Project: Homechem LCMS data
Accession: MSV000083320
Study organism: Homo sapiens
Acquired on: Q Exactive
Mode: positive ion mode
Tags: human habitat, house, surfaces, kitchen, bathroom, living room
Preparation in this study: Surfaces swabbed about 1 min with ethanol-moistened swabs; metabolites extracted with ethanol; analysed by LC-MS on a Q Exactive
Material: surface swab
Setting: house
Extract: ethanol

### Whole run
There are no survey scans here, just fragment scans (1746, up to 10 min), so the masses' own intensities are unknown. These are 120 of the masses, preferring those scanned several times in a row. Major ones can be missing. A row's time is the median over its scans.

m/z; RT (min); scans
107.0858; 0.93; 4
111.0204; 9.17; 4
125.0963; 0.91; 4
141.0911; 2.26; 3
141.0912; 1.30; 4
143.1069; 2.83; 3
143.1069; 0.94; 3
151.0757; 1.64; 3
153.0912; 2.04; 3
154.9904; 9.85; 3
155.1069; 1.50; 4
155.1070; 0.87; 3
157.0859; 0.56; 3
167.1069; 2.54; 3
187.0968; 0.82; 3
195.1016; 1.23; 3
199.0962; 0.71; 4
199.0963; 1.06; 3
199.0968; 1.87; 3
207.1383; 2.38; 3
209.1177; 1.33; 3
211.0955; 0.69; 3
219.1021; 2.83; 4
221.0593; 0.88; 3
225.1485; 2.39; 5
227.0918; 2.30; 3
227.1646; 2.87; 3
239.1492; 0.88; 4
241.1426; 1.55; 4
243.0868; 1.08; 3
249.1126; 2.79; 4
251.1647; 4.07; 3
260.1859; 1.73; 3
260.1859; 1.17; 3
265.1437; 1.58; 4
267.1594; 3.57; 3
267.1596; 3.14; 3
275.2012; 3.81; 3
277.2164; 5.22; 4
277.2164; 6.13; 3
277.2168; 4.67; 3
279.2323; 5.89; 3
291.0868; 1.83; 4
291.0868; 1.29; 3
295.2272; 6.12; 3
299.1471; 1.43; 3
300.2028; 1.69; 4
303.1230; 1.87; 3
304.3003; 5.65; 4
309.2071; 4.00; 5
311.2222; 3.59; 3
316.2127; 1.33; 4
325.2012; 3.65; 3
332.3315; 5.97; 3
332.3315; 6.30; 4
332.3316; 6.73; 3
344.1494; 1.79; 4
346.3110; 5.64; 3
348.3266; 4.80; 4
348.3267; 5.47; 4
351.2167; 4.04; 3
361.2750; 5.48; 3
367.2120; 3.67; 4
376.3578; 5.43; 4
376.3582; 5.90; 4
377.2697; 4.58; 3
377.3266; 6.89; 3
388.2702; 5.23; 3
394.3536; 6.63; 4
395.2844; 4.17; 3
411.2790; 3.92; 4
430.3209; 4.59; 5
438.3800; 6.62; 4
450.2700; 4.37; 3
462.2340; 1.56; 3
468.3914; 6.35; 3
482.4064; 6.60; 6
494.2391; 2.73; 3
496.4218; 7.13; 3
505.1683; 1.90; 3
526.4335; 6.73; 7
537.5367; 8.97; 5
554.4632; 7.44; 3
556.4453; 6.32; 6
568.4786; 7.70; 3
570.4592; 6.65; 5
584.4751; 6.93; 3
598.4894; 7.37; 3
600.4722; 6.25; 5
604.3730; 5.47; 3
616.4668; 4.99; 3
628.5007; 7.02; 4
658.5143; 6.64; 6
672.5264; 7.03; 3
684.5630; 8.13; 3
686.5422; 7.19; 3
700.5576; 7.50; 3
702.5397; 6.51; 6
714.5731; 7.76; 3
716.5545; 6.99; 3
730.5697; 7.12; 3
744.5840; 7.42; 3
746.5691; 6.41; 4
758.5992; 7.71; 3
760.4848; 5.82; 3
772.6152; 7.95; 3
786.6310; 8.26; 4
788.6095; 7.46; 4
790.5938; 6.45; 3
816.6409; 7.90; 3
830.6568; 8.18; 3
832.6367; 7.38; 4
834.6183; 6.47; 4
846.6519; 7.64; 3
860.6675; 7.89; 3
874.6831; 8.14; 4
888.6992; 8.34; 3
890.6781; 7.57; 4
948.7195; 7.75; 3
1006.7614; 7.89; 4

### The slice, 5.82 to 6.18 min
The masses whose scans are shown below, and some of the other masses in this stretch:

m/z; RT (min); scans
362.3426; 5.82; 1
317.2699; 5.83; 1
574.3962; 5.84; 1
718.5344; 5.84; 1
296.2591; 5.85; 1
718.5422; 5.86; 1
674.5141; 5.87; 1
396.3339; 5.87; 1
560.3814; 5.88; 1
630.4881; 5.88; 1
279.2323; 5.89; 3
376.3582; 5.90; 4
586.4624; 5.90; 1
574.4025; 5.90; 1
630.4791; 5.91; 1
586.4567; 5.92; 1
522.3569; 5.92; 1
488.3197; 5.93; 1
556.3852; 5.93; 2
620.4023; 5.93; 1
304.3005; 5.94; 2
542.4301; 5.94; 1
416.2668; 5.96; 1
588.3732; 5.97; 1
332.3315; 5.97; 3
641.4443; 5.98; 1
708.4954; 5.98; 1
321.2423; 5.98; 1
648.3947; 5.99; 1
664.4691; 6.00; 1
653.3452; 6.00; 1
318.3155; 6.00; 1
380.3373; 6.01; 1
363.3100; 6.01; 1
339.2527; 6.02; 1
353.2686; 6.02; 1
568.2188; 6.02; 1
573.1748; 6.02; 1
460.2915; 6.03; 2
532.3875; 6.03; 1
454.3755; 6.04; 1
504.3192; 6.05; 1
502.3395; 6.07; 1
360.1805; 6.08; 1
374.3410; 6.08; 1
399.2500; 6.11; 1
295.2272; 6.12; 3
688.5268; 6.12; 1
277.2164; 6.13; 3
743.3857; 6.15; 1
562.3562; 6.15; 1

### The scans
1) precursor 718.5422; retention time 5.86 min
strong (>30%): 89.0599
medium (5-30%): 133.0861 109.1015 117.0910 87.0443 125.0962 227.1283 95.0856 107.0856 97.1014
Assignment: Ion formula probably C39H77NO8P+.
Fragment ions:
m/z 87.0443 C4H7O2+
m/z 95.0856 C7H11+
m/z 97.1014 C7H13+
m/z 107.0856 C8H11+
m/z 109.1015 C8H13+
m/z 117.0910 C6H13O2+
m/z 125.0962 C8H13O+
m/z 227.1283 C12H19O4+

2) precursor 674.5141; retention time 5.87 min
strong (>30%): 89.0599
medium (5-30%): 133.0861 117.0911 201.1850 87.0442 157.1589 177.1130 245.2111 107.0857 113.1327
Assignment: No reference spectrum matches. No confident formula. Fragments with one fitting formula: 157.1589 C10H21O+, 133.0861 C6H13O3+, 117.0911 C6H13O2+, 113.1327 C8H17+, 107.0857 C8H11+, 89.0599 C4H9O2+, 87.0442 C4H7O2+. Commonly read as 133.0861 (polyethylene glycol unit), 89.0599 (polyethylene glycol unit), though other structures fit.

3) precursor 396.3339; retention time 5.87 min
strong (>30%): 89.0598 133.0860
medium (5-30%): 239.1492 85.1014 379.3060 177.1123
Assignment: Tentatively 2-[2-[2-[2-(2-decoxyethoxy)ethoxy]ethoxy]ethoxy]ethanol, CCCCCCCCCCOCCOCCOCCOCCOCCO or a related isomer (C20H42O6, [M+NH4]+).
Fragment ions:
m/z 85.1014 C6H13+
m/z 89.0598 C4H9O2+
m/z 133.0860 C6H13O3+
m/z 177.1123 C8H17O4+
m/z 239.1492 C10H23O6+
m/z 379.3060 C20H43O6+ (NH3 lost)

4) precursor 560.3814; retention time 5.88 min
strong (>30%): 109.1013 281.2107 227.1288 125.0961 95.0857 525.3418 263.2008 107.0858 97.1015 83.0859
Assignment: Ion formula probably C29H54NO9+.
Fragment ions:
m/z 83.0859 C6H11+
m/z 95.0857 C7H11+
m/z 97.1015 C7H13+
m/z 107.0858 C8H11+
m/z 109.1013 C8H13+
m/z 125.0961 C8H13O+
m/z 227.1288 C12H19O4+
m/z 263.2008 C17H27O2+
m/z 281.2107 C17H29O3+
m/z 525.3418 C29H49O8+ (H2O + NH3 lost)

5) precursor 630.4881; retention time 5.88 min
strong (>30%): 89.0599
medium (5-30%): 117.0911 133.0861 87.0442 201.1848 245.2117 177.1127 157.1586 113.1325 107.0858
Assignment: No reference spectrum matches. No confident formula. Fragments with one fitting formula: 157.1586 C10H21O+, 133.0861 C6H13O3+, 117.0911 C6H13O2+, 113.1325 C8H17+, 107.0858 C8H11+, 89.0599 C4H9O2+, 87.0442 C4H7O2+. Commonly read as 133.0861 (polyethylene glycol unit), 89.0599 (polyethylene glycol unit), though other structures fit.

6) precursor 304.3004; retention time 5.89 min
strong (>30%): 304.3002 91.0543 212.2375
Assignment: Benzododecinium, CCCCCCCCCCCC[N+](C)(C)Cc1ccccc1 or a close isomer (C21H38N, [M]+).
Fragment ions:
m/z 91.0543 C7H7+
m/z 212.2375 C14H30N+ (C7H8 lost)
m/z 304.3002 C21H38N+ precursor

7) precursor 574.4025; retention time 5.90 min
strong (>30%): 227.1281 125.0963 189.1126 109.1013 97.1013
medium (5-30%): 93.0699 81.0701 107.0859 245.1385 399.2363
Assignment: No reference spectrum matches. No confident formula. Fragments with one fitting formula: 125.0963 C8H13O+, 109.1013 C8H13+, 107.0859 C8H11+, 97.1013 C7H13+, 93.0699 C7H9+, 81.0701 C6H9+.

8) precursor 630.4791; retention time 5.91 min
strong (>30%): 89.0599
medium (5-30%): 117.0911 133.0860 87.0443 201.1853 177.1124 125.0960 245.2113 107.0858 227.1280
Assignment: Ion formula probably C31H68NO11+.
Fragment ions:
m/z 87.0443 C4H7O2+
m/z 89.0599 C4H9O2+
m/z 107.0858 C8H11+
m/z 117.0911 C6H13O2+
m/z 125.0960 C8H13O+
m/z 133.0860 C6H13O3+
m/z 177.1124 C8H17O4+
m/z 201.1853 C12H25O2+
m/z 227.1280 C12H19O4+
m/z 245.2113 C14H29O3+

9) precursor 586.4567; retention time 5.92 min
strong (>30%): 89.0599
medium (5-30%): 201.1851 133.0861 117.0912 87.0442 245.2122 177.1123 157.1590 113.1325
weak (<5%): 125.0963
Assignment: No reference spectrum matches. No confident formula. Fragments with one fitting formula: 157.1590 C10H21O+, 133.0861 C6H13O3+, 117.0912 C6H13O2+, 113.1325 C8H17+, 89.0599 C4H9O2+, 87.0442 C4H7O2+. Commonly read as 133.0861 (polyethylene glycol unit), 89.0599 (polyethylene glycol unit), though other structures fit.

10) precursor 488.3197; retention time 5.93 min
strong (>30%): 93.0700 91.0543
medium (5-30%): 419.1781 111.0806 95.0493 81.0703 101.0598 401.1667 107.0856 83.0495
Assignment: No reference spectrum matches. Tentative formulas, best first: C29H46NO3S+, score 0.29. Fragments with one fitting formula: 111.0806 C7H11O+, 107.0856 C8H11+, 101.0598 C5H9O2+, 95.0493 C6H7O+, 93.0700 C7H9+, 91.0543 C7H7+, 83.0495 C5H7O+, 81.0703 C6H9+. Commonly read as 91.0543 (benzyl or tropylium), though other structures fit.

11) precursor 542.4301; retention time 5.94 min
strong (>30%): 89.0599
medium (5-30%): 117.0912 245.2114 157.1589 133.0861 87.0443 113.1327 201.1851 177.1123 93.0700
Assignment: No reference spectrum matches. No confident formula. Fragments with one fitting formula: 157.1589 C10H21O+, 133.0861 C6H13O3+, 117.0912 C6H13O2+, 113.1327 C8H17+, 93.0700 C7H9+, 89.0599 C4H9O2+, 87.0443 C4H7O2+. Commonly read as 133.0861 (polyethylene glycol unit), 89.0599 (polyethylene glycol unit), though other structures fit.

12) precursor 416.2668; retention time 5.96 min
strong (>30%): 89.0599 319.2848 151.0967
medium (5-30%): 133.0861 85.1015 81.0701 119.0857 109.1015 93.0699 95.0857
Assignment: Tentatively 2-[2-(2-dodecoxyethoxy)ethoxy]ethyl hydrogen sulfate, CCCCCCCCCCCCOCCOCCOCCOS(=O)(=O)O or a related isomer (C18H38O7S, [M+NH4]+).
Fragment ions:
m/z 81.0701 C6H9+
m/z 85.1015 C6H13+
m/z 89.0599 C4H9O2+
m/z 93.0699 C7H9+
m/z 95.0857 C7H11+
m/z 109.1015 C8H13+
m/z 119.0857 C9H11+
m/z 133.0861 C6H13O3+
m/z 151.0967 C6H15O4+
m/z 319.2848 C18H39O4+ (H3NO3S lost)

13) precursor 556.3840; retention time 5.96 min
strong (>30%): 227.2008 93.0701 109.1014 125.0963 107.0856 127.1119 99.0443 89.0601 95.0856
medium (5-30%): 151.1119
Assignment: Ion formula probably C30H54NO8+. Another ion of the same compound would help confirm this.
Fragment ions:
m/z 93.0701 C7H9+
m/z 95.0856 C7H11+
m/z 99.0443 C5H7O2+
m/z 107.0856 C8H11+
m/z 109.1014 C8H13+
m/z 125.0963 C8H13O+
m/z 127.1119 C8H15O+
m/z 151.1119 C10H15O+
m/z 227.2008 C14H27O2+

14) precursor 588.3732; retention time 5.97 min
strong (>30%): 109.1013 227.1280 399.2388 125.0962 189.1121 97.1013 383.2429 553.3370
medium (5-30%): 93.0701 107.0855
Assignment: Ion formula probably C30H54NO10+.
Fragment ions:
m/z 93.0701 C7H9+
m/z 97.1013 C7H13+
m/z 107.0855 C8H11+
m/z 109.1013 C8H13+
m/z 125.0962 C8H13O+
m/z 189.1121 C9H17O4+
m/z 227.1280 C12H19O4+
m/z 383.2429 C21H35O6+
m/z 399.2388 C21H35O7+
m/z 553.3370 C30H49O9+ (H2O + NH3 lost)

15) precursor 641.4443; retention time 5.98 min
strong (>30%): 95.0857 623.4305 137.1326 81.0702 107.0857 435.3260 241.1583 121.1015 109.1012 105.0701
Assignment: Ion formula probably C39H61O7+. Another ion of the same compound would help confirm this.
Fragment ions:
m/z 81.0702 C6H9+
m/z 95.0857 C7H11+
m/z 105.0701 C8H9+
m/z 107.0857 C8H11+
m/z 109.1012 C8H13+
m/z 121.1015 C9H13+
m/z 137.1326 C10H17+
m/z 241.1583 C17H21O+
m/z 435.3260 C30H43O2+
m/z 623.4305 C39H59O6+ (H2O lost)

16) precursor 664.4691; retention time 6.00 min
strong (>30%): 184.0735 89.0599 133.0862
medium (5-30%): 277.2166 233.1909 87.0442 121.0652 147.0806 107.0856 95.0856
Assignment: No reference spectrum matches. No confident formula. Fragments with one fitting formula: 133.0862 C6H13O3+, 121.0652 C8H9O+, 107.0856 C8H11+, 95.0856 C7H11+, 89.0599 C4H9O2+, 87.0442 C4H7O2+. Commonly read as 133.0862 (polyethylene glycol unit), 89.0599 (polyethylene glycol unit), though other structures fit.

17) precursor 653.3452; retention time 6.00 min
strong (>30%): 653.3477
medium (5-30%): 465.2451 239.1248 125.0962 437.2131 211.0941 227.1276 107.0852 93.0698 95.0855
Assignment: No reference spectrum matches. No confident formula. Fragments with one fitting formula: 125.0962 C8H13O+, 107.0852 C8H11+, 95.0855 C7H11+, 93.0698 C7H9+.

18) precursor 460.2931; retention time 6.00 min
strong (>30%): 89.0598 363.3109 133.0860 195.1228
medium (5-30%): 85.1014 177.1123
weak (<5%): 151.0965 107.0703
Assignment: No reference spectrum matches. No confident formula. Fragments with one fitting formula: 133.0860 C6H13O3+, 89.0598 C4H9O2+, 85.1014 C6H13+. Commonly read as 133.0860 (polyethylene glycol unit), 89.0598 (polyethylene glycol unit), though other structures fit.

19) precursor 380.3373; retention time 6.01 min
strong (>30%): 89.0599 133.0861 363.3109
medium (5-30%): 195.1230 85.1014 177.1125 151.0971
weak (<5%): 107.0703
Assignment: [M+NH4]+ of C20H42O5; probably 3,6,9,12-Tetraoxatetracosan-1-ol, CCCCCCCCCCCCOCCOCCOCCOCCO or a near isomer.
Fragment ions:
m/z 85.1014 C6H13+
m/z 107.0703 C4H11O3+
m/z 151.0971 C6H15O4+
m/z 195.1230 C8H19O5+
m/z 363.3109 C20H43O5+ (NH3 lost)

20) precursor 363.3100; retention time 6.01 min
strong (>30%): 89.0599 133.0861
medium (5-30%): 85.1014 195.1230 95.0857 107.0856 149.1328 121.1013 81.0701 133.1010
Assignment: Comes out with scan 19, and together they fit one molecule, C20H42O5, as [M+NH4]+ there and [M+H]+ here. Tentatively 3,6,9,12-Tetraoxatetracosan-1-ol, CCCCCCCCCCCCOCCOCCOCCOCCO or a related isomer (C20H42O5, [M+H]+).
Fragment ions:
m/z 81.0701 C6H9+
m/z 85.1014 C6H13+
m/z 95.0857 C7H11+
m/z 107.0856 C8H11+
m/z 121.1013 C9H13+
m/z 133.1010 C10H13+
m/z 149.1328 C11H17+
m/z 195.1230 C8H19O5+
Candidates for C20H42O5 [M+H]+, with the chance of each:
3,6,9,12-Tetraoxatetracosan-1-ol, CCCCCCCCCCCCOCCOCCOCCOCCO, p=0.29
2-[2-[2-[2-(3-methylundecoxy)ethoxy]ethoxy]ethoxy]ethanol, CCCCCCCCC(C)CCOCCOCCOCCOCCO, p=0.03
not listed, p=0.68

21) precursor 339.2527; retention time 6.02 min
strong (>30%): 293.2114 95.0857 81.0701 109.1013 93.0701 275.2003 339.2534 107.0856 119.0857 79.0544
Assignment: Tentatively the lipid FA 18:3;O2 ethyl ester (C20H34O4, [M+H]+).
Fragment ions:
m/z 79.0544 C6H7+
m/z 81.0701 C6H9+
m/z 93.0701 C7H9+
m/z 95.0857 C7H11+
m/z 107.0856 C8H11+
m/z 109.1013 C8H13+
m/z 119.0857 C9H11+
m/z 275.2003 C18H27O2+
m/z 293.2114 C18H29O3+ (C2H6O lost)
m/z 339.2534 C20H35O4+ precursor

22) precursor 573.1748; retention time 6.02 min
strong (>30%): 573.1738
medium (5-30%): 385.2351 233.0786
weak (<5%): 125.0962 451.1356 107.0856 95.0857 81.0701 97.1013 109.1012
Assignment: Likely formula C30H30O10 ([M+Na]+, ion C30H30NaO10+). Another ion of the same compound would help confirm this.
Fragment ions:
m/z 81.0701 C6H9+
m/z 95.0857 C7H11+
m/z 97.1013 C7H13+
m/z 107.0856 C8H11+
m/z 109.1012 C8H13+
m/z 125.0962 C8H13O+
m/z 233.0786 C11H14NaO4+
m/z 451.1356 C23H24NaO8+
m/z 573.1738 C30H30NaO10+ precursor

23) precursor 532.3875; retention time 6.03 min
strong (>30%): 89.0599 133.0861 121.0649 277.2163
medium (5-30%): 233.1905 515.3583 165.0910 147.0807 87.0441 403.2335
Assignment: Tentatively CC(C)(C)CC(C)(C)c1ccc(OCCOCCOCCOCCOCCOCCOCCO)cc1 (C28H50O8, [M+NH4]+).
Fragment ions:
m/z 87.0441 C4H7O2+
m/z 121.0649 C8H9O+
m/z 147.0807 C10H11O+
m/z 165.0910 C10H13O2+
m/z 233.1905 C16H25O+
m/z 277.2163 C18H29O2+
m/z 403.2335 C20H35O8+
m/z 515.3583 C28H51O8+ (NH3 lost)
Candidates for C28H50O8 [M+NH4]+, with the chance of each:
CC(C)(C)CC(C)(C)c1ccc(OCCOCCOCCOCCOCCOCCOCCO)cc1, p=0.70
not listed, p=0.30

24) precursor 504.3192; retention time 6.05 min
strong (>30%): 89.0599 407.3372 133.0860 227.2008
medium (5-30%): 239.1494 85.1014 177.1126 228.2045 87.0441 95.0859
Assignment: [M+NH4]+ of C22H46O9S; probably C12-alkyl-5-ethoxy-sulfate, CCCCCCCCCCCCOCCOCCOCCOCCOCCOS(=O)(=O)O or a near isomer.
Fragment ions:
m/z 85.1014 C6H13+
m/z 87.0441 C4H7O2+
m/z 89.0599 C4H9O2+
m/z 95.0859 C7H11+
m/z 133.0860 C6H13O3+
m/z 177.1126 C8H17O4+
m/z 227.2008 C14H27O2+
m/z 239.1494 C10H23O6+
m/z 407.3372 C22H47O6+ (H3NO3S lost)

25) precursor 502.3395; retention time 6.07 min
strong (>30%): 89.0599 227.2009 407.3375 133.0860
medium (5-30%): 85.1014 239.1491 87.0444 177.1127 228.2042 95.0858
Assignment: Likely formula C26H44O8 ([M+NH4]+, ion C26H48NO8+). A better scan would help confirm this.
Fragment ions:
m/z 85.1014 C6H13+
m/z 87.0444 C4H7O2+
m/z 89.0599 C4H9O2+
m/z 95.0858 C7H11+
m/z 133.0860 C6H13O3+
m/z 177.1127 C8H17O4+
m/z 227.2009 C14H27O2+
m/z 239.1491 C10H23O6+
Candidates for C26H44O8 [M+NH4]+, with the chance of each:
CC(C)(C)CC(C)(C)c1ccc(OCCOCCOCCOCCOCCOCC(=O)O)cc1, p=0.27
CCCCCC(C)(C)c1ccc(OCCOCCOCCOCCOCCOCC(=O)O)cc1, p=0.05
not listed, p=0.68

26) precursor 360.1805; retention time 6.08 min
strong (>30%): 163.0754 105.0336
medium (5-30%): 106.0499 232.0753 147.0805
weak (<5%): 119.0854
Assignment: Tentatively Di(propylene glycol) dibenzoate, CC(COCC(C)OC(=O)c1ccccc1)OC(=O)c1ccccc1 (C20H22O5, [M+NH4]+). Class: Benzene and substituted derivatives.
Fragment ions:
m/z 105.0336 C7H5O+
m/z 119.0854 C9H11+
m/z 147.0805 C10H11O+
m/z 163.0754 C10H11O2+
Candidates for C20H22O5 [M+NH4]+, with the chance of each:
Di(propylene glycol) dibenzoate, CC(COCC(C)OC(=O)c1ccccc1)OC(=O)c1ccccc1, p=0.50
2-(2-benzoyloxypropoxy)propyl benzoate, CC(COC(=O)c1ccccc1)OCC(C)OC(=O)c1ccccc1, p=0.20
2-(1-benzoyloxypropan-2-yloxy)propyl benzoate, CC(COC(=O)c1ccccc1)OC(C)COC(=O)c1ccccc1, p=0.11
3-(3-benzoyloxypropoxy)propyl benzoate, O=C(OCCCOCCCOC(=O)c1ccccc1)c1ccccc1, p=0.05
not listed, p=0.14

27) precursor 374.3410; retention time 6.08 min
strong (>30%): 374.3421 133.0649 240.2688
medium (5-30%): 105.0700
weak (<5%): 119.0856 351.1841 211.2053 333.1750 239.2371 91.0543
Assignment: Likely formula C25H44NO ([M]+, ion C25H44NO+).
Fragment ions:
m/z 91.0543 C7H7+
m/z 105.0700 C8H9+
m/z 119.0856 C9H11+
m/z 133.0649 C9H9O+
m/z 211.2053 C14H27O+
m/z 239.2371 C16H31O+
m/z 240.2688 C16H34N+
m/z 374.3421 C25H44NO+ precursor
Candidates for C25H44NO [M]+, with the chance of each:
CCCCCCCCCCCCCC[N+](C)(C)Cc1ccc(C(C)=O)cc1 (in silico), p=0.20
not listed, p=0.80

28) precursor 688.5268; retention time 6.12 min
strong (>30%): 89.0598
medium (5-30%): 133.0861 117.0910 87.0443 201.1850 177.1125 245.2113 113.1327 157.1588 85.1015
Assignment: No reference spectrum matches. No confident formula. Fragments with one fitting formula: 157.1588 C10H21O+, 133.0861 C6H13O3+, 117.0910 C6H13O2+, 113.1327 C8H17+, 89.0598 C4H9O2+, 87.0443 C4H7O2+, 85.1015 C6H13+. Commonly read as 133.0861 (polyethylene glycol unit), 89.0598 (polyethylene glycol unit), though other structures fit.

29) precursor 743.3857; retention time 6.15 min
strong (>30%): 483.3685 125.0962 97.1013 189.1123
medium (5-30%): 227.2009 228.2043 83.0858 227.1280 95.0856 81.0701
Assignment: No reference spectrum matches. Tentative formulas, best first: C37H59O15+, score 0.71. Top candidate: [M+H]+ of C37H58O15. If C37H59O15+: assigned ions: 483.3685 C28H51O6+, 227.2009 C14H27O2+, 227.1280 C12H19O4+, 189.1123 C9H17O4+, 125.0962 C8H13O+, 97.1013 C7H13+, 95.0856 C7H11+, 83.0858 C6H11+, 81.0701 C6H9+.

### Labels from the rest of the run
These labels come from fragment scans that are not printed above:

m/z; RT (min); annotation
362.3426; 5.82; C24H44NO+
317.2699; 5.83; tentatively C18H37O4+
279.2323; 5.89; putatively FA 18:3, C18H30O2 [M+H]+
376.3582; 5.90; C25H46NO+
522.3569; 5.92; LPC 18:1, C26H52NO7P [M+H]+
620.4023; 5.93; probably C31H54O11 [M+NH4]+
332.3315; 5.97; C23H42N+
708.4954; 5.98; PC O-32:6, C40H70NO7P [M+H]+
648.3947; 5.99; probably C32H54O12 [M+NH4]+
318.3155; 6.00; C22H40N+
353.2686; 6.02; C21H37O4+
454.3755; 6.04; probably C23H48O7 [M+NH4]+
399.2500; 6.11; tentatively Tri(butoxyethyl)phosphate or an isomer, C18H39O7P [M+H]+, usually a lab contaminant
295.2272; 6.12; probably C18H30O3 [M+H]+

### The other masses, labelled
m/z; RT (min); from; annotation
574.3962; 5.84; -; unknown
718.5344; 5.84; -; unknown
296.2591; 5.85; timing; probably [M+NH4]+ of the molecule that gives 279.2323 (putatively FA 18:3)
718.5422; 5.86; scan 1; tentatively C39H77NO8P+
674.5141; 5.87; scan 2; unknown
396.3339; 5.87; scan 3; tentatively 2-[2-[2-[2-(2-decoxyethoxy)ethoxy]ethoxy]ethoxy]ethanol or an isomer, C20H42O6 [M+NH4]+, usually a lab contaminant
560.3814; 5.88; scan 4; tentatively C29H54NO9+
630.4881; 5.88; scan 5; unknown
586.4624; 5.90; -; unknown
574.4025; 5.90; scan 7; unknown
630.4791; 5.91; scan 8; tentatively C31H68NO11+
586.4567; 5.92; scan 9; unknown
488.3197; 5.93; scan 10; unknown
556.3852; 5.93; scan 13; tentatively C30H54NO8+
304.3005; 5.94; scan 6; Benzododecinium or an isomer, C21H38N [M]+, usually a lab contaminant
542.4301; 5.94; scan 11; unknown
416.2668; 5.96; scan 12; tentatively 2-[2-(2-dodecoxyethoxy)ethoxy]ethyl hydrogen sulfate or an isomer, C18H38O7S [M+NH4]+, usually a lab contaminant
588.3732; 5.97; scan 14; tentatively C30H54NO10+
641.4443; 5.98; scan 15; tentatively C39H61O7+
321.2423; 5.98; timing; probably [M+H-H2O]+ of the molecule that gives 339.2527 (tentatively FA 18:3;O2 ethyl ester)
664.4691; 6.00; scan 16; unknown
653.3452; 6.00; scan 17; unknown
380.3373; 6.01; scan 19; likely 3,6,9,12-Tetraoxatetracosan-1-ol or an isomer, C20H42O5 [M+NH4]+, usually a lab contaminant
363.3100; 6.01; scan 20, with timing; probably [M+H]+ of the molecule that gives 380.3373 (likely 3,6,9,12-Tetraoxatetracosan-1-ol or an isomer), usually a lab contaminant
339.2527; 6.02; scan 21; tentatively FA 18:3;O2 ethyl ester, C20H34O4 [M+H]+
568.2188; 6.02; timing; probably [M+NH4]+ of the molecule that gives 573.1748 (C30H30O10)
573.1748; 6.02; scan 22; probably C30H30O10 [M+Na]+
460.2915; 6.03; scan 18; unknown
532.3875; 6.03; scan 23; tentatively CC(C)(C)CC(C)(C)c1ccc(OCCOCCOCCOCCOCCOCCOCCO)cc1, C28H50O8 [M+NH4]+, usually a lab contaminant
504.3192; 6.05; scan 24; likely C12-alkyl-5-ethoxy-sulfate or an isomer, C22H46O9S [M+NH4]+, usually a lab contaminant
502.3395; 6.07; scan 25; probably C26H44O8 [M+NH4]+
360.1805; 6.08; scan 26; tentatively Di(propylene glycol) dibenzoate, C20H22O5 [M+NH4]+, usually a lab contaminant
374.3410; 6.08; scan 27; probably C25H44NO [M]+
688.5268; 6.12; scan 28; unknown
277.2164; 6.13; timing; probably [M+H-H2O]+ of the molecule that gives 295.2272 (C18H30O3)
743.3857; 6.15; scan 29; unknown
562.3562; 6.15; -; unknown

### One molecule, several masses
- At 5.89 min, 2 masses probably come from one molecule, putatively FA 18:3 (C18H30O2): 279.2323 [M+H]+ and 296.2591 [M+NH4]+.
- At 6.01 min, 2 masses probably come from one molecule, likely 3,6,9,12-Tetraoxatetracosan-1-ol or an isomer (C20H42O5), usually a lab contaminant: 380.3373 [M+NH4]+ and 363.3100 [M+H]+.
- At 6.02 min, 2 masses probably come from one molecule, tentatively FA 18:3;O2 ethyl ester (C20H34O4): 339.2527 [M+H]+ and 321.2423 [M+H-H2O]+.
- At 6.02 min, 2 masses probably come from one molecule, C30H30O10: 573.1748 [M+Na]+ and 568.2188 [M+NH4]+.
- At 6.12 min, 2 masses probably come from one molecule, C18H30O3: 295.2272 [M+H]+ and 277.2164 [M+H-H2O]+.